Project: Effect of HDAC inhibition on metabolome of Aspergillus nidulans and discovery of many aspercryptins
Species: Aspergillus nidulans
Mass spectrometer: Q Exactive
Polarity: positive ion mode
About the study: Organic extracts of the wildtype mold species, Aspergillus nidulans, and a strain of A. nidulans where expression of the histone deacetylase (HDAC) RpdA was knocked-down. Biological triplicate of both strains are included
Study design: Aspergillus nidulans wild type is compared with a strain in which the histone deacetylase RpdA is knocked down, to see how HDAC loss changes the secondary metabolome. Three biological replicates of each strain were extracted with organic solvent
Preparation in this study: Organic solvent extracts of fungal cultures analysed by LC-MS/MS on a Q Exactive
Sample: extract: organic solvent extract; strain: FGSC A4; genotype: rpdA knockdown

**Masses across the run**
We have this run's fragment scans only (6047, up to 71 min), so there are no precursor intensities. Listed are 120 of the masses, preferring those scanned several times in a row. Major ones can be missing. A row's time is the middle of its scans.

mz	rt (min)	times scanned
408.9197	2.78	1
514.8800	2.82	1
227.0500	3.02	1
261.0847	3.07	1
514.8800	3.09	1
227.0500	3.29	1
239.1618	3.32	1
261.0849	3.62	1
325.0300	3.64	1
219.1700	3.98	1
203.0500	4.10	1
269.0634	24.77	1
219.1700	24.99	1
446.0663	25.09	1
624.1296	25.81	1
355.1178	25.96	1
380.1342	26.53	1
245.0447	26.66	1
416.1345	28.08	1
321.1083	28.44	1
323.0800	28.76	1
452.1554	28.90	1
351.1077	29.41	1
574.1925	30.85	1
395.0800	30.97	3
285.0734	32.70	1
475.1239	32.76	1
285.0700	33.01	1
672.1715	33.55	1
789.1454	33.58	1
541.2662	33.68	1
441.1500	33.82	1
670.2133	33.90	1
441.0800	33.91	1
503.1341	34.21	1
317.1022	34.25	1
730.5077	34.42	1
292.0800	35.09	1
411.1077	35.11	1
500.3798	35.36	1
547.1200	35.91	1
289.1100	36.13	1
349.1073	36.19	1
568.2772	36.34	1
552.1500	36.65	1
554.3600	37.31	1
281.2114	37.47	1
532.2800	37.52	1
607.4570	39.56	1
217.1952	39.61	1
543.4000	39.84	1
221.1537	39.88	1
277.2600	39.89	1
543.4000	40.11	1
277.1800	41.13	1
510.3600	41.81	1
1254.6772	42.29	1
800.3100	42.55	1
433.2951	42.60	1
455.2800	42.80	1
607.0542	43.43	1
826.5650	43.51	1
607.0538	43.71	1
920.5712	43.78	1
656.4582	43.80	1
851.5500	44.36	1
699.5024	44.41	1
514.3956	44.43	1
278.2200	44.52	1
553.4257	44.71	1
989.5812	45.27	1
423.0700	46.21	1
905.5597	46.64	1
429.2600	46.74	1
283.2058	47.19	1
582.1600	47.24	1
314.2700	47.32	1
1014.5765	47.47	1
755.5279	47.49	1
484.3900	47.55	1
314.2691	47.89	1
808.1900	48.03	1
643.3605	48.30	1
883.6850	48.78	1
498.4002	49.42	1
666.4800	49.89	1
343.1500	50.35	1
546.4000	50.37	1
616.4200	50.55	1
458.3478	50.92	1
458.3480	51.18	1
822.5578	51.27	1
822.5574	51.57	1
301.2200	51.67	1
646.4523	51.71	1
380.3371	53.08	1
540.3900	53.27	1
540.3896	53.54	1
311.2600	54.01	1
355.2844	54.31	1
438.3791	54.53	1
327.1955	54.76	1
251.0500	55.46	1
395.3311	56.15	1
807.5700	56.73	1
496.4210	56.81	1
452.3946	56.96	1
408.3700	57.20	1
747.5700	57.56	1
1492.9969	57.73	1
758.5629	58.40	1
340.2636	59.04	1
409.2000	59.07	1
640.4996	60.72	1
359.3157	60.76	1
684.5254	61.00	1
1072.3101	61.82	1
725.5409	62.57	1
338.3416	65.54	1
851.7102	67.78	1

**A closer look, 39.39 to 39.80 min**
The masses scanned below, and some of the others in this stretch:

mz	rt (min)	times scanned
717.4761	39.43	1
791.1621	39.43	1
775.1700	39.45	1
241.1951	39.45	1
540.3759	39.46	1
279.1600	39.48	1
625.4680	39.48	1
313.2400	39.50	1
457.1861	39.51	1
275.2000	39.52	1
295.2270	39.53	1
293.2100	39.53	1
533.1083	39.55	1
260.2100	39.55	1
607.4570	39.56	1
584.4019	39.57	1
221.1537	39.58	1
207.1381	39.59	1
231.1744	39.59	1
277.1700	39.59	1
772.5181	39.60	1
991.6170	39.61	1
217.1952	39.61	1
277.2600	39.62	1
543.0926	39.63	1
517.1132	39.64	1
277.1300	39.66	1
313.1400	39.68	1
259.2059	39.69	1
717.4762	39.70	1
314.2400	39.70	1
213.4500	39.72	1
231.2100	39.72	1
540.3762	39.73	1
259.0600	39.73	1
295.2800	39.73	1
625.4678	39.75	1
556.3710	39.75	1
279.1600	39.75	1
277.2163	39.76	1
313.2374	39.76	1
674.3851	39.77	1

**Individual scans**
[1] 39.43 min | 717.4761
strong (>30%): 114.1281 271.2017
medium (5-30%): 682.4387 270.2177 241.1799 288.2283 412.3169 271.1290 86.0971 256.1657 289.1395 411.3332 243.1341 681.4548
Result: Small ions: 114.1281 C7H16N+, 86.0971 C5H12N+.

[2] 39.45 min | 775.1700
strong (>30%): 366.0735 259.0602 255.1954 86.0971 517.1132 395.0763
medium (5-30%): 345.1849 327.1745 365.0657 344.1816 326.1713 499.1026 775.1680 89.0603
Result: Small ions: 89.0603 C4H9O2+, 86.0971 C5H12N+. Possible markers: 89.0603 (polyethylene glycol unit), 86.0971 (leucine or isoleucine immonium).

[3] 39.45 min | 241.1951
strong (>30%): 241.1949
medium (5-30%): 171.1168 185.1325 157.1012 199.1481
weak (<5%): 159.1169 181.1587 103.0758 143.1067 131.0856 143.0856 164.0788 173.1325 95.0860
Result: Ion formula C18H25+; adduct and structure open. Estimated probability 1.00.
Peak formulas, by exact mass: 95.0860 = C7H11+ (C11H14 lost) | 131.0856 = C10H11+ (C8H14 lost) | 143.0856 = C11H11+ (C7H14 lost) | 157.1012 = C12H13+ (C6H12 lost) | 159.1169 = C12H15+ (C6H10 lost) | 171.1168 = C13H15+ (C5H10 lost) | 173.1325 = C13H17+ (C5H8 lost) | 185.1325 = C14H17+ (C4H8 lost) | 199.1481 = C15H19+ (C3H6 lost) | 241.1949 = precursor

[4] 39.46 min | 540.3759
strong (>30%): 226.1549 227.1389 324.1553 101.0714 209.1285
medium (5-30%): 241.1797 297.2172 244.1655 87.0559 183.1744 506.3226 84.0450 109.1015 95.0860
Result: [M+H]+ of C27H49N5O6; a weak lead is CCCCCCCCCCCC(=O)NC(CC(N)=O)C(=O)NC(CCC(N)=O)C(=O)NC(C=O)CC(C)C or something close to it. Estimated probability 0.57. Likely class: Carboxylic acids and derivatives.
Peak formulas, by exact mass: 84.0450 = C4H6NO+ | 87.0559 = C3H7N2O+ | 95.0860 = C7H11+ | 101.0714 = C4H9N2O+ | 109.1015 = C8H13+ | 183.1744 = C12H23O+ | 209.1285 = C11H17N2O2+ | 226.1549 = C11H20N3O2+ | 227.1389 = C11H19N2O3+ | 241.1797 = C14H25O3+ | 244.1655 = C11H22N3O3+

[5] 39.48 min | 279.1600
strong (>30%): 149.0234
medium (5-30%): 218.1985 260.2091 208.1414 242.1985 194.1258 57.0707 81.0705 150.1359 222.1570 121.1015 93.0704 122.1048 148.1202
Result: Likely formula C16H22O4 ([M+H]+, ion C16H23O4+). Estimated probability 0.90. Likely class: Benzene and substituted derivatives.
Peak formulas, by exact mass: 57.0707 = C4H9+ | 81.0705 = C6H9+ (C10H14O4 lost) | 93.0704 = C7H9+ (C9H14O4 lost) | 121.1015 = C9H13+ (C7H10O4 lost) | 149.0234 = C8H5O3+ (C8H18O lost)

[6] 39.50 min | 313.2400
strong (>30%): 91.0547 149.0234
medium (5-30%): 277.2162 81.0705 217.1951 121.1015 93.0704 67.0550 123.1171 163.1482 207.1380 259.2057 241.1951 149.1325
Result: Small ions: 163.1482 C12H19+, 149.1325 C11H17+, 123.1171 C9H15+, 121.1015 C9H13+, 93.0704 C7H9+, 91.0547 C7H7+, 81.0705 C6H9+, 67.0550 C5H7+. Possible markers: 91.0547 (benzyl or tropylium).

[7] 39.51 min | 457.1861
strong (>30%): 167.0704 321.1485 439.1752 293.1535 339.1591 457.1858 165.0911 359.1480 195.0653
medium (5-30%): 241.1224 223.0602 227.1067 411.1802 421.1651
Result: Ion formula C25H29O8+; adduct and structure open. Estimated probability 1.00.
Peak formulas, by exact mass: 165.0911 = C10H13O2+ | 167.0704 = C9H11O3+ | 195.0653 = C10H11O4+ | 223.0602 = C11H11O5+ | 227.1067 = C15H15O2+ | 241.1224 = C16H17O2+ | 321.1485 = C21H21O3+ (C4H8O5 lost) | 339.1591 = C21H23O4+ (C4H6O4 lost) | 411.1802 = C24H27O6+ (CH2O2 lost) | 421.1651 = C25H25O6+ (2 H2O lost) | 439.1752 = C25H27O7+ (H2O lost) | 457.1858 = precursor
Chance of each structure for C25H28O8 [M+H]+: Brasilianoid I, C=C1C2(C)OC(=O)C3(O)C(C)OC(=O)C13C1(C)CCC3(C=CC(=O)OC3(C)C)C(C)=C1C2=O 0.11 | Dehydroaustinol, C=C1C2(C=CC(=O)OC2(C)C)CCC2(C)C13OC14C(=O)OC(C)(C(=C)C12C(=O)OC4C)C3O 0.08 | something else 0.81

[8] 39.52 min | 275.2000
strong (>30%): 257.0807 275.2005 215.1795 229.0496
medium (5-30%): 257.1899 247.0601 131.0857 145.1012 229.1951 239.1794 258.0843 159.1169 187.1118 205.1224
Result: Ion formula probably C18H27O2+. This ion alone may not settle the call.

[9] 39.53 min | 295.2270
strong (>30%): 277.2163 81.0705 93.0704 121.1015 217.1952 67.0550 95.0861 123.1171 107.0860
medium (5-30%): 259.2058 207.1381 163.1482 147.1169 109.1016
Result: Tentatively the lipid FA 18:3;O (C18H30O3, [M+H]+). Estimated probability 0.54.
Peak formulas, by exact mass: 67.0550 = C5H7+ | 81.0705 = C6H9+ | 93.0704 = C7H9+ | 95.0861 = C7H11+ | 107.0860 = C8H11+ (C10H20O3 lost) | 109.1016 = C8H13+ (C10H18O3 lost) | 121.1015 = C9H13+ (C9H18O3 lost) | 123.1171 = C9H15+ (C9H16O3 lost) | 147.1169 = C11H15+ (C7H16O3 lost) | 163.1482 = C12H19+ (C6H12O3 lost) | 207.1381 = C13H19O2+ (C5H12O lost) | 217.1952 = C16H25+ (C2H6O3 lost) | 259.2058 = C18H27O+ (2 H2O lost) | 277.2163 = C18H29O2+ (H2O lost)

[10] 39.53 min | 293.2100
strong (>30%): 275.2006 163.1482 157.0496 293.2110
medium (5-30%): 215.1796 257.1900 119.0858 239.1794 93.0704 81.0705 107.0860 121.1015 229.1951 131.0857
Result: Ion formula probably C18H29O3+. Estimated probability 0.79.
Peak formulas, by exact mass: 81.0705 = C6H9+ | 93.0704 = C7H9+ | 107.0860 = C8H11+ (C10H18O3 lost) | 119.0858 = C9H11+ (C9H18O3 lost) | 121.1015 = C9H13+ (C9H16O3 lost) | 131.0857 = C10H11+ (C8H18O3 lost) | 163.1482 = C12H19+ (C6H10O3 lost) | 215.1796 = C16H23+ (C2H6O3 lost) | 229.1951 = C17H25+ (CH2O2 + H2O lost) | 239.1794 = C18H23+ (3 H2O lost) | 257.1900 = C18H25O+ (2 H2O lost) | 275.2006 = C18H27O2+ (H2O lost) | 293.2110 = precursor

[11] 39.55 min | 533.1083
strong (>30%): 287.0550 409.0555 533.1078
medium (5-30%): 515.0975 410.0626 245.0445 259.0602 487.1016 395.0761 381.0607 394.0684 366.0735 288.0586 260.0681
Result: Likely formula C28H20O11 ([M+H]+, ion C28H21O11+). Estimated probability 0.99.
Peak formulas, by exact mass: 245.0445 = C13H9O5+ | 259.0602 = C14H11O5+ | 287.0550 = C15H11O6+ | 381.0607 = C20H13O8+ (C8H8O3 lost) | 395.0761 = C21H15O8+ (C7H6O3 lost) | 409.0555 = C21H13O9+ (C7H8O2 lost) | 515.0975 = C28H19O10+ (H2O lost) | 533.1078 = precursor
Chance of each structure for C28H20O11 [M+H]+: CC1CC(=O)c2c(cc3c(-c4c(O)cc(O)c5c(O)c6c(=O)cc(CO)oc6cc45)c(O)cc(O)c3c2O)O1 0.17 | something else 0.83

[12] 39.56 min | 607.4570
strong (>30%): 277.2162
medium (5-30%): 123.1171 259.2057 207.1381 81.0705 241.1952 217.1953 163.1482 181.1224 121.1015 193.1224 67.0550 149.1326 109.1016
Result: Ion formula C36H63O7+; adduct and structure open. This ion alone may not settle the call. Estimated probability 0.94.
Peak formulas, by exact mass: 67.0550 = C5H7+ | 81.0705 = C6H9+ | 109.1016 = C8H13+ | 121.1015 = C9H13+ | 123.1171 = C9H15+ | 149.1326 = C11H17+ | 163.1482 = C12H19+ | 181.1224 = C11H17O2+ | 193.1224 = C12H17O2+ | 207.1381 = C13H19O2+ | 217.1953 = C16H25+ | 241.1952 = C18H25+ | 259.2057 = C18H27O+ | 277.2162 = C18H29O2+

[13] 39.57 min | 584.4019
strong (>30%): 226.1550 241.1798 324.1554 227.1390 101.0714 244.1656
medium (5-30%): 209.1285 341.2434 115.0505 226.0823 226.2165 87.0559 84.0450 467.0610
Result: [M+H]+ of C29H53N5O7; a weak lead is CCCCCCCCCCCC(O)CC(=O)NC(CC(N)=O)C(=O)NC(CCC(N)=O)C(=O)NC(C=O)CC(C)C or something close to it. Estimated probability 0.51.
Peak formulas, by exact mass: 84.0450 = C4H6NO+ | 87.0559 = C3H7N2O+ | 101.0714 = C4H9N2O+ | 115.0505 = C4H7N2O2+ | 209.1285 = C11H17N2O2+ | 226.0823 = C9H12N3O4+ | 226.1550 = C11H20N3O2+ | 226.2165 = C14H28NO+ | 227.1390 = C11H19N2O3+ | 241.1798 = C14H25O3+ | 244.1656 = C11H22N3O3+ | 324.1554 = C15H22N3O5+
Chance of each structure for C29H53N5O7 [M+H]+: CCCCCCCCCCCC(O)CC(=O)NC(CC(N)=O)C(=O)NC(CCC(N)=O)C(=O)NC(C=O)CC(C)C 0.32 | something else 0.68

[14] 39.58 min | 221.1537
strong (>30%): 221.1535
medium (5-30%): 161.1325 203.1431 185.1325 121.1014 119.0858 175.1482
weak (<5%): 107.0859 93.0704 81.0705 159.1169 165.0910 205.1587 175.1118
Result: Ion formula C14H21O2+; adduct and structure open. Estimated probability 1.00.
Peak formulas, by exact mass: 81.0705 = C6H9+ (C8H12O2 lost) | 93.0704 = C7H9+ (C7H12O2 lost) | 107.0859 = C8H11+ (C6H10O2 lost) | 119.0858 = C9H11+ (C5H10O2 lost) | 121.1014 = C9H13+ (C5H8O2 lost) | 159.1169 = C12H15+ (C2H6O2 lost) | 161.1325 = C12H17+ (C2H4O2 lost) | 165.0910 = C10H13O2+ (C4H8 lost) | 175.1118 = C12H15O+ (C2H6O lost) | 175.1482 = C13H19+ (CH2O2 lost) | 185.1325 = C14H17+ (2 H2O lost) | 203.1431 = C14H19O+ (H2O lost) | 221.1535 = precursor

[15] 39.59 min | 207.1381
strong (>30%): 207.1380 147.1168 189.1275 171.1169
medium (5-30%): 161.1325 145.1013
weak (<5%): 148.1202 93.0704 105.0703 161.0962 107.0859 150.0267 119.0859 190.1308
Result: Ion formula C13H19O2+; adduct and structure open. Estimated probability 1.00.
Peak formulas, by exact mass: 93.0704 = C7H9+ (C6H10O2 lost) | 105.0703 = C8H9+ (C5H10O2 lost) | 145.1013 = C11H13+ (C2H6O2 lost) | 147.1168 = C11H15+ (C2H4O2 lost) | 161.1325 = C12H17+ (CH2O2 lost) | 171.1169 = C13H15+ (2 H2O lost) | 189.1275 = C13H17O+ (H2O lost) | 207.1380 = precursor

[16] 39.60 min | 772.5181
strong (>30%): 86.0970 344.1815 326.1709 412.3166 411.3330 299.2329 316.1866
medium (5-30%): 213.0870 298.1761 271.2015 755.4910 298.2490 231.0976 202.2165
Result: Small ions: 86.0970 C5H12N+.

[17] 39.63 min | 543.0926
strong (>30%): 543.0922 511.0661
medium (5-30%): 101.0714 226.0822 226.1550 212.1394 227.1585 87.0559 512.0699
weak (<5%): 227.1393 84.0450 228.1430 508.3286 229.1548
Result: Formula C19H21BrF2N8O4 ([M+H]+), rings plus double bonds: 12. No structure assigned.
Peak formulas, by exact mass: 84.0450 = C4H6NO+ | 87.0559 = C3H7N2O+ | 101.0714 = C4H9N2O+ | 212.1394 = C10H18N3O2+ | 226.0822 = C9H12N3O4+ | 226.1550 = C11H20N3O2+ | 227.1393 = C11H19N2O3+ | 511.0661 = C18H18BrF2N8O3+ (CH4O lost) | 543.0922 = precursor

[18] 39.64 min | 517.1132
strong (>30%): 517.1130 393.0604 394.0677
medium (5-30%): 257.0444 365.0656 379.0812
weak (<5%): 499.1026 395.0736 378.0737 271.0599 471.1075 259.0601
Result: Likely formula C28H20O10 ([M+H]+, ion C28H21O10+). Estimated probability 0.96.
Peak formulas, by exact mass: 257.0444 = C14H9O5+ | 365.0656 = C20H13O7+ (C8H8O3 lost) | 379.0812 = C21H15O7+ (C7H6O3 lost) | 393.0604 = C21H13O8+ (C7H8O2 lost) | 499.1026 = C28H19O9+ (H2O lost) | 517.1130 = precursor

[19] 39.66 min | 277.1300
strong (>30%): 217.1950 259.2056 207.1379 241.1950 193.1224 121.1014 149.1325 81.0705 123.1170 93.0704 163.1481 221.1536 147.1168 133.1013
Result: Small ions: 147.1168 C11H15+, 133.1013 C10H13+, 123.1170 C9H15+, 121.1014 C9H13+, 93.0704 C7H9+, 81.0705 C6H9+.

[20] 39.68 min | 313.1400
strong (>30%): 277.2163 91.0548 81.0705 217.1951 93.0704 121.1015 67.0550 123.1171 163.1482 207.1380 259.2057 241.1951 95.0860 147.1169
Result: Ion formula probably C14H21N2O6+. This spectrum alone may not be enough to confirm it. Estimated probability 0.62.
Peak formulas, by exact mass: 67.0550 = C5H7+ | 81.0705 = C6H9+ | 91.0548 = C7H7+ | 93.0704 = C7H9+ | 95.0860 = C7H11+ | 121.1015 = C9H13+ (C5H8N2O6 lost) | 123.1171 = C9H15+ (C5H6N2O6 lost) | 147.1169 = C11H15+ (C3H6N2O6 lost) | 163.1482 = C12H19+ (C2H2N2O6 lost) | 207.1380 = C13H19O2+ (CH2N2O4 lost)

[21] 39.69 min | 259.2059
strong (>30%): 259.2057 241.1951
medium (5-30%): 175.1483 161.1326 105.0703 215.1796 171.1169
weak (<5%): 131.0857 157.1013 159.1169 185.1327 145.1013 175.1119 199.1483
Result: Ion formula C18H27O+; adduct and structure open. Estimated probability 1.00. Likely class: Fatty Acyls.
Peak formulas, by exact mass: 105.0703 = C8H9+ (C10H18O lost) | 131.0857 = C10H11+ (C8H16O lost) | 145.1013 = C11H13+ (C7H14O lost) | 157.1013 = C12H13+ (C6H14O lost) | 159.1169 = C12H15+ (C6H12O lost) | 161.1326 = C12H17+ (C6H10O lost) | 171.1169 = C13H15+ (C5H12O lost) | 175.1119 = C12H15O+ (C6H12 lost) | 175.1483 = C13H19+ (C5H8O lost) | 185.1327 = C14H17+ (C4H10O lost) | 199.1483 = C15H19+ (C3H8O lost) | 215.1796 = C16H23+ (C2H4O lost) | 241.1951 = C18H25+ (H2O lost) | 259.2057 = precursor

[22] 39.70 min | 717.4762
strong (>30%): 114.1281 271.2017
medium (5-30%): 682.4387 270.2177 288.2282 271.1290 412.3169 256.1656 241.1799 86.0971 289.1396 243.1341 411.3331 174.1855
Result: Small ions: 174.1855 C10H24NO+, 114.1281 C7H16N+, 86.0971 C5H12N+.

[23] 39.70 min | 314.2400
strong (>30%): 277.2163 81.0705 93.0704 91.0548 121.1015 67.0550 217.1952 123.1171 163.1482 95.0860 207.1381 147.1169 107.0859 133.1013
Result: Small ions: 107.0859 C8H11+, 95.0860 C7H11+, 93.0704 C7H9+, 91.0548 C7H7+, 81.0705 C6H9+, 67.0550 C5H7+. Possible markers: 91.0548 (benzyl or tropylium).

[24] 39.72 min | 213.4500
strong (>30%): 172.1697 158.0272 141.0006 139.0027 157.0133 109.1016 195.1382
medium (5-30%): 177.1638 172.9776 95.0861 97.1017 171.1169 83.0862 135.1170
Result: Not annotated.

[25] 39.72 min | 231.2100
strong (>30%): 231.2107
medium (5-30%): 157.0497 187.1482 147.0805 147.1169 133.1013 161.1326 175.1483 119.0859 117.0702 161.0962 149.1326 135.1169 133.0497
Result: Ion formula probably C17H27+. This spectrum alone may not be enough to confirm it. Estimated probability 0.79.
Peak formulas, by exact mass: 117.0702 = C9H9+ (C8H18 lost) | 119.0859 = C9H11+ (C8H16 lost) | 133.1013 = C10H13+ (C7H14 lost) | 135.1169 = C10H15+ (C7H12 lost) | 147.1169 = C11H15+ (C6H12 lost) | 149.1326 = C11H17+ (C6H10 lost) | 161.1326 = C12H17+ (C5H10 lost) | 175.1483 = C13H19+ (C4H8 lost) | 187.1482 = C14H19+ (C3H8 lost) | 231.2107 = precursor

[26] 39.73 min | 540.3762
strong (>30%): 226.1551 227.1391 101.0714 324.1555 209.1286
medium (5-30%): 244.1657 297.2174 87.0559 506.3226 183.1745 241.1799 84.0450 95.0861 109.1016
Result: [M+H]+ of C27H49N5O6; a weak lead is CCCCCCCCCCCC(=O)NC(CC(N)=O)C(=O)NC(CCC(N)=O)C(=O)NC(C=O)CC(C)C or something close to it. Estimated probability 0.57. Likely class: Carboxylic acids and derivatives.
Peak formulas, by exact mass: 84.0450 = C4H6NO+ | 87.0559 = C3H7N2O+ | 95.0861 = C7H11+ | 101.0714 = C4H9N2O+ | 109.1016 = C8H13+ | 183.1745 = C12H23O+ | 209.1286 = C11H17N2O2+ | 226.1551 = C11H20N3O2+ | 227.1391 = C11H19N2O3+ | 241.1799 = C14H25O3+ | 244.1657 = C11H22N3O3+ | 297.2174 = C16H29N2O3+ | 324.1555 = C15H22N3O5+

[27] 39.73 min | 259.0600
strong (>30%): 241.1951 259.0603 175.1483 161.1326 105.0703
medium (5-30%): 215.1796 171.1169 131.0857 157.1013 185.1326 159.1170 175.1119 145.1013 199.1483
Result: Small ions: 105.0703 C8H9+.

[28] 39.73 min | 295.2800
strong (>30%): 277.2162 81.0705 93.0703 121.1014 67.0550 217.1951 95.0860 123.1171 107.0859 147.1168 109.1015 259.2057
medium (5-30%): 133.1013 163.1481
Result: Small ions: 95.0860 C7H11+, 93.0703 C7H9+, 81.0705 C6H9+, 67.0550 C5H7+.

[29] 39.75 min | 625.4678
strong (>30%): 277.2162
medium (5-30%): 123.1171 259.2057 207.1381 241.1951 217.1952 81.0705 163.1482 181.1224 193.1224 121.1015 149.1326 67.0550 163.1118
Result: Ion formula C36H65O8+; adduct and structure open. Estimated probability 0.99.
Peak formulas, by exact mass: 67.0550 = C5H7+ | 81.0705 = C6H9+ | 121.1015 = C9H13+ | 123.1171 = C9H15+ | 149.1326 = C11H17+ | 163.1118 = C11H15O+ | 163.1482 = C12H19+ | 181.1224 = C11H17O2+ | 193.1224 = C12H17O2+ | 207.1381 = C13H19O2+ | 217.1952 = C16H25+ | 241.1951 = C18H25+ | 259.2057 = C18H27O+ | 277.2162 = C18H29O2+

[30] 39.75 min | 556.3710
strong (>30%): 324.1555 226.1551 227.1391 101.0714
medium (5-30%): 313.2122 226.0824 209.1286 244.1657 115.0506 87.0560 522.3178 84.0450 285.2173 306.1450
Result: Likely formula C27H49N5O7 ([M+H]+, ion C27H50N5O7+). Estimated probability 0.93. Likely class: Carboxylic acids and derivatives.
Peak formulas, by exact mass: 84.0450 = C4H6NO+ | 87.0560 = C3H7N2O+ | 101.0714 = C4H9N2O+ | 115.0506 = C4H7N2O2+ | 209.1286 = C11H17N2O2+ | 226.0824 = C9H12N3O4+ | 226.1551 = C11H20N3O2+ | 227.1391 = C11H19N2O3+ | 244.1657 = C11H22N3O3+ | 324.1555 = C15H22N3O5+
Chance of each structure for C27H49N5O7 [M+H]+: CCCCCCCCCC(O)CC(=O)NC(CC(N)=O)C(=O)NC(CCC(N)=O)C(=O)NC(C=O)CC(C)C 0.46 | CC(C)CC(C=O)NC(=O)C(CCC(N)=O)NC(=O)C(CC(N)=O)NC(=O)CCCCCCCCCCCO 0.07 | CCCCCCCCCCC(O)C(=O)NC(CC(N)=O)C(=O)NC(CCC(N)=O)C(=O)NC(C=O)CC(C)C 0.05 | something else 0.42

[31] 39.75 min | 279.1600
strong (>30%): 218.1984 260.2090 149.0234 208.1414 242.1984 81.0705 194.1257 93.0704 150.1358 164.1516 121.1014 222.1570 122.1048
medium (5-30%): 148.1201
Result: Likely formula C16H22O4 ([M+H]+, ion C16H23O4+).

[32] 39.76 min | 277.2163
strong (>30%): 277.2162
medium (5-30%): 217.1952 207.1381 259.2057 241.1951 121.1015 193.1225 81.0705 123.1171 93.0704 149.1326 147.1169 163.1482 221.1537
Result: Ion formula C18H29O2+; adduct and structure open. Estimated probability 1.00.
Peak formulas, by exact mass: 81.0705 = C6H9+ (C12H20O2 lost) | 93.0704 = C7H9+ (C11H20O2 lost) | 121.1015 = C9H13+ (C9H16O2 lost) | 123.1171 = C9H15+ (C9H14O2 lost) | 147.1169 = C11H15+ (C7H14O2 lost) | 149.1326 = C11H17+ (C7H12O2 lost) | 163.1482 = C12H19+ (C6H10O2 lost) | 193.1225 = C12H17O2+ (C6H12 lost) | 207.1381 = C13H19O2+ (C5H10 lost) | 217.1952 = C16H25+ (C2H4O2 lost) | 221.1537 = C14H21O2+ (C4H8 lost) | 241.1951 = C18H25+ (2 H2O lost) | 259.2057 = C18H27O+ (H2O lost) | 277.2162 = precursor

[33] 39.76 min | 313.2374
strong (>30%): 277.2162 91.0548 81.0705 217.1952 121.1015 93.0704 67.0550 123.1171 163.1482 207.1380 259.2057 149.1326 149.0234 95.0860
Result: Ion formula C18H33O4+; adduct and structure open. This ion alone may not settle the call. Estimated probability 0.98.
Peak formulas, by exact mass: 67.0550 = C5H7+ | 81.0705 = C6H9+ | 91.0548 = C7H7+ | 93.0704 = C7H9+ | 95.0860 = C7H11+ | 121.1015 = C9H13+ (C9H20O4 lost) | 123.1171 = C9H15+ (C9H18O4 lost) | 149.1326 = C11H17+ (C7H16O4 lost) | 163.1482 = C12H19+ (C6H14O4 lost) | 217.1952 = C16H25+ | 259.2057 = C18H27O+ (3 H2O lost) | 277.2162 = C18H29O2+ (2 H2O lost)

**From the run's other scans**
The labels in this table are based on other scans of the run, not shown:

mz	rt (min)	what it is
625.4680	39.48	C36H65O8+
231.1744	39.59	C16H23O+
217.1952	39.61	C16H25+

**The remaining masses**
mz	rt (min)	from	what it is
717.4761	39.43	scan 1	unassigned
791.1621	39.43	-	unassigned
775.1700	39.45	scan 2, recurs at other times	unassigned (perhaps background, or a peak's tail)
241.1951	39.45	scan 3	C18H25+
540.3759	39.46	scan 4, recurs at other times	tentatively CCCCCCCCCCCC(=O)NC(CC(N)=O)C(=O)NC(CCC(N)=O)C(=O)NC(C=O)CC(C)C or an isomer, C27H49N5O6 [M+H]+ (perhaps background, or a peak's tail)
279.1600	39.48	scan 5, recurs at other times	probably C16H22O4 [M+H]+ (perhaps background, or a peak's tail)
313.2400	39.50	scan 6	unassigned
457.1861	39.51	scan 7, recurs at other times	C25H29O8+ (perhaps background, or a peak's tail)
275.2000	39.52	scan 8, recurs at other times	tentatively C18H27O2+ (perhaps background, or a peak's tail)
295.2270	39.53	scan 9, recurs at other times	tentatively FA 18:3;O, C18H30O3 [M+H]+ (perhaps background, or a peak's tail)
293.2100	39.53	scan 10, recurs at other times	tentatively C18H29O3+ (perhaps background, or a peak's tail)
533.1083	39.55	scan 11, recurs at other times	probably C28H20O11 [M+H]+ (perhaps background, or a peak's tail)
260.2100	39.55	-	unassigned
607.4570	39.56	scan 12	probably C36H63O7+
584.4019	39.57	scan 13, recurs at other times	tentatively CCCCCCCCCCCC(O)CC(=O)NC(CC(N)=O)C(=O)NC(CCC(N)=O)C(=O)NC(C=O)CC(C)C or an isomer, C29H53N5O7 [M+H]+ (perhaps background, or a peak's tail)
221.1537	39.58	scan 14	C14H21O2+
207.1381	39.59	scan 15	C13H19O2+
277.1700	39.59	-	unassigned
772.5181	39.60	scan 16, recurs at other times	unassigned (perhaps background, or a peak's tail)
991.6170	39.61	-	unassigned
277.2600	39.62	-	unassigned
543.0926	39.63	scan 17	probably C19H21BrF2N8O4 [M+H]+
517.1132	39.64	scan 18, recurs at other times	probably C28H20O10 [M+H]+ (perhaps background, or a peak's tail)
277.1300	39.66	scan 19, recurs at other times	unassigned (perhaps background, or a peak's tail)
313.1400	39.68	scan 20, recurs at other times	tentatively C14H21N2O6+ (perhaps background, or a peak's tail)
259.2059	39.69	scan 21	C18H27O+
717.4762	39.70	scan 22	unassigned
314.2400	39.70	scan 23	unassigned
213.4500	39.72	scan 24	unassigned
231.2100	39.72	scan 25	tentatively C17H27+
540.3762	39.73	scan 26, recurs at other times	tentatively CCCCCCCCCCCC(=O)NC(CC(N)=O)C(=O)NC(CCC(N)=O)C(=O)NC(C=O)CC(C)C or an isomer, C27H49N5O6 [M+H]+ (perhaps background, or a peak's tail)
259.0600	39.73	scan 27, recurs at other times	unassigned (perhaps background, or a peak's tail)
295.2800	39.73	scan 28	unassigned
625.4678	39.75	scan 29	C36H65O8+
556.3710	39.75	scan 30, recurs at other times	probably C27H49N5O7 [M+H]+ (perhaps background, or a peak's tail)
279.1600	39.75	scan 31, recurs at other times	probably C16H22O4 [M+H]+ (perhaps background, or a peak's tail)
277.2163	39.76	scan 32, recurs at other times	C18H29O2+ (perhaps background, or a peak's tail)
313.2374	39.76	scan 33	probably C18H33O4+
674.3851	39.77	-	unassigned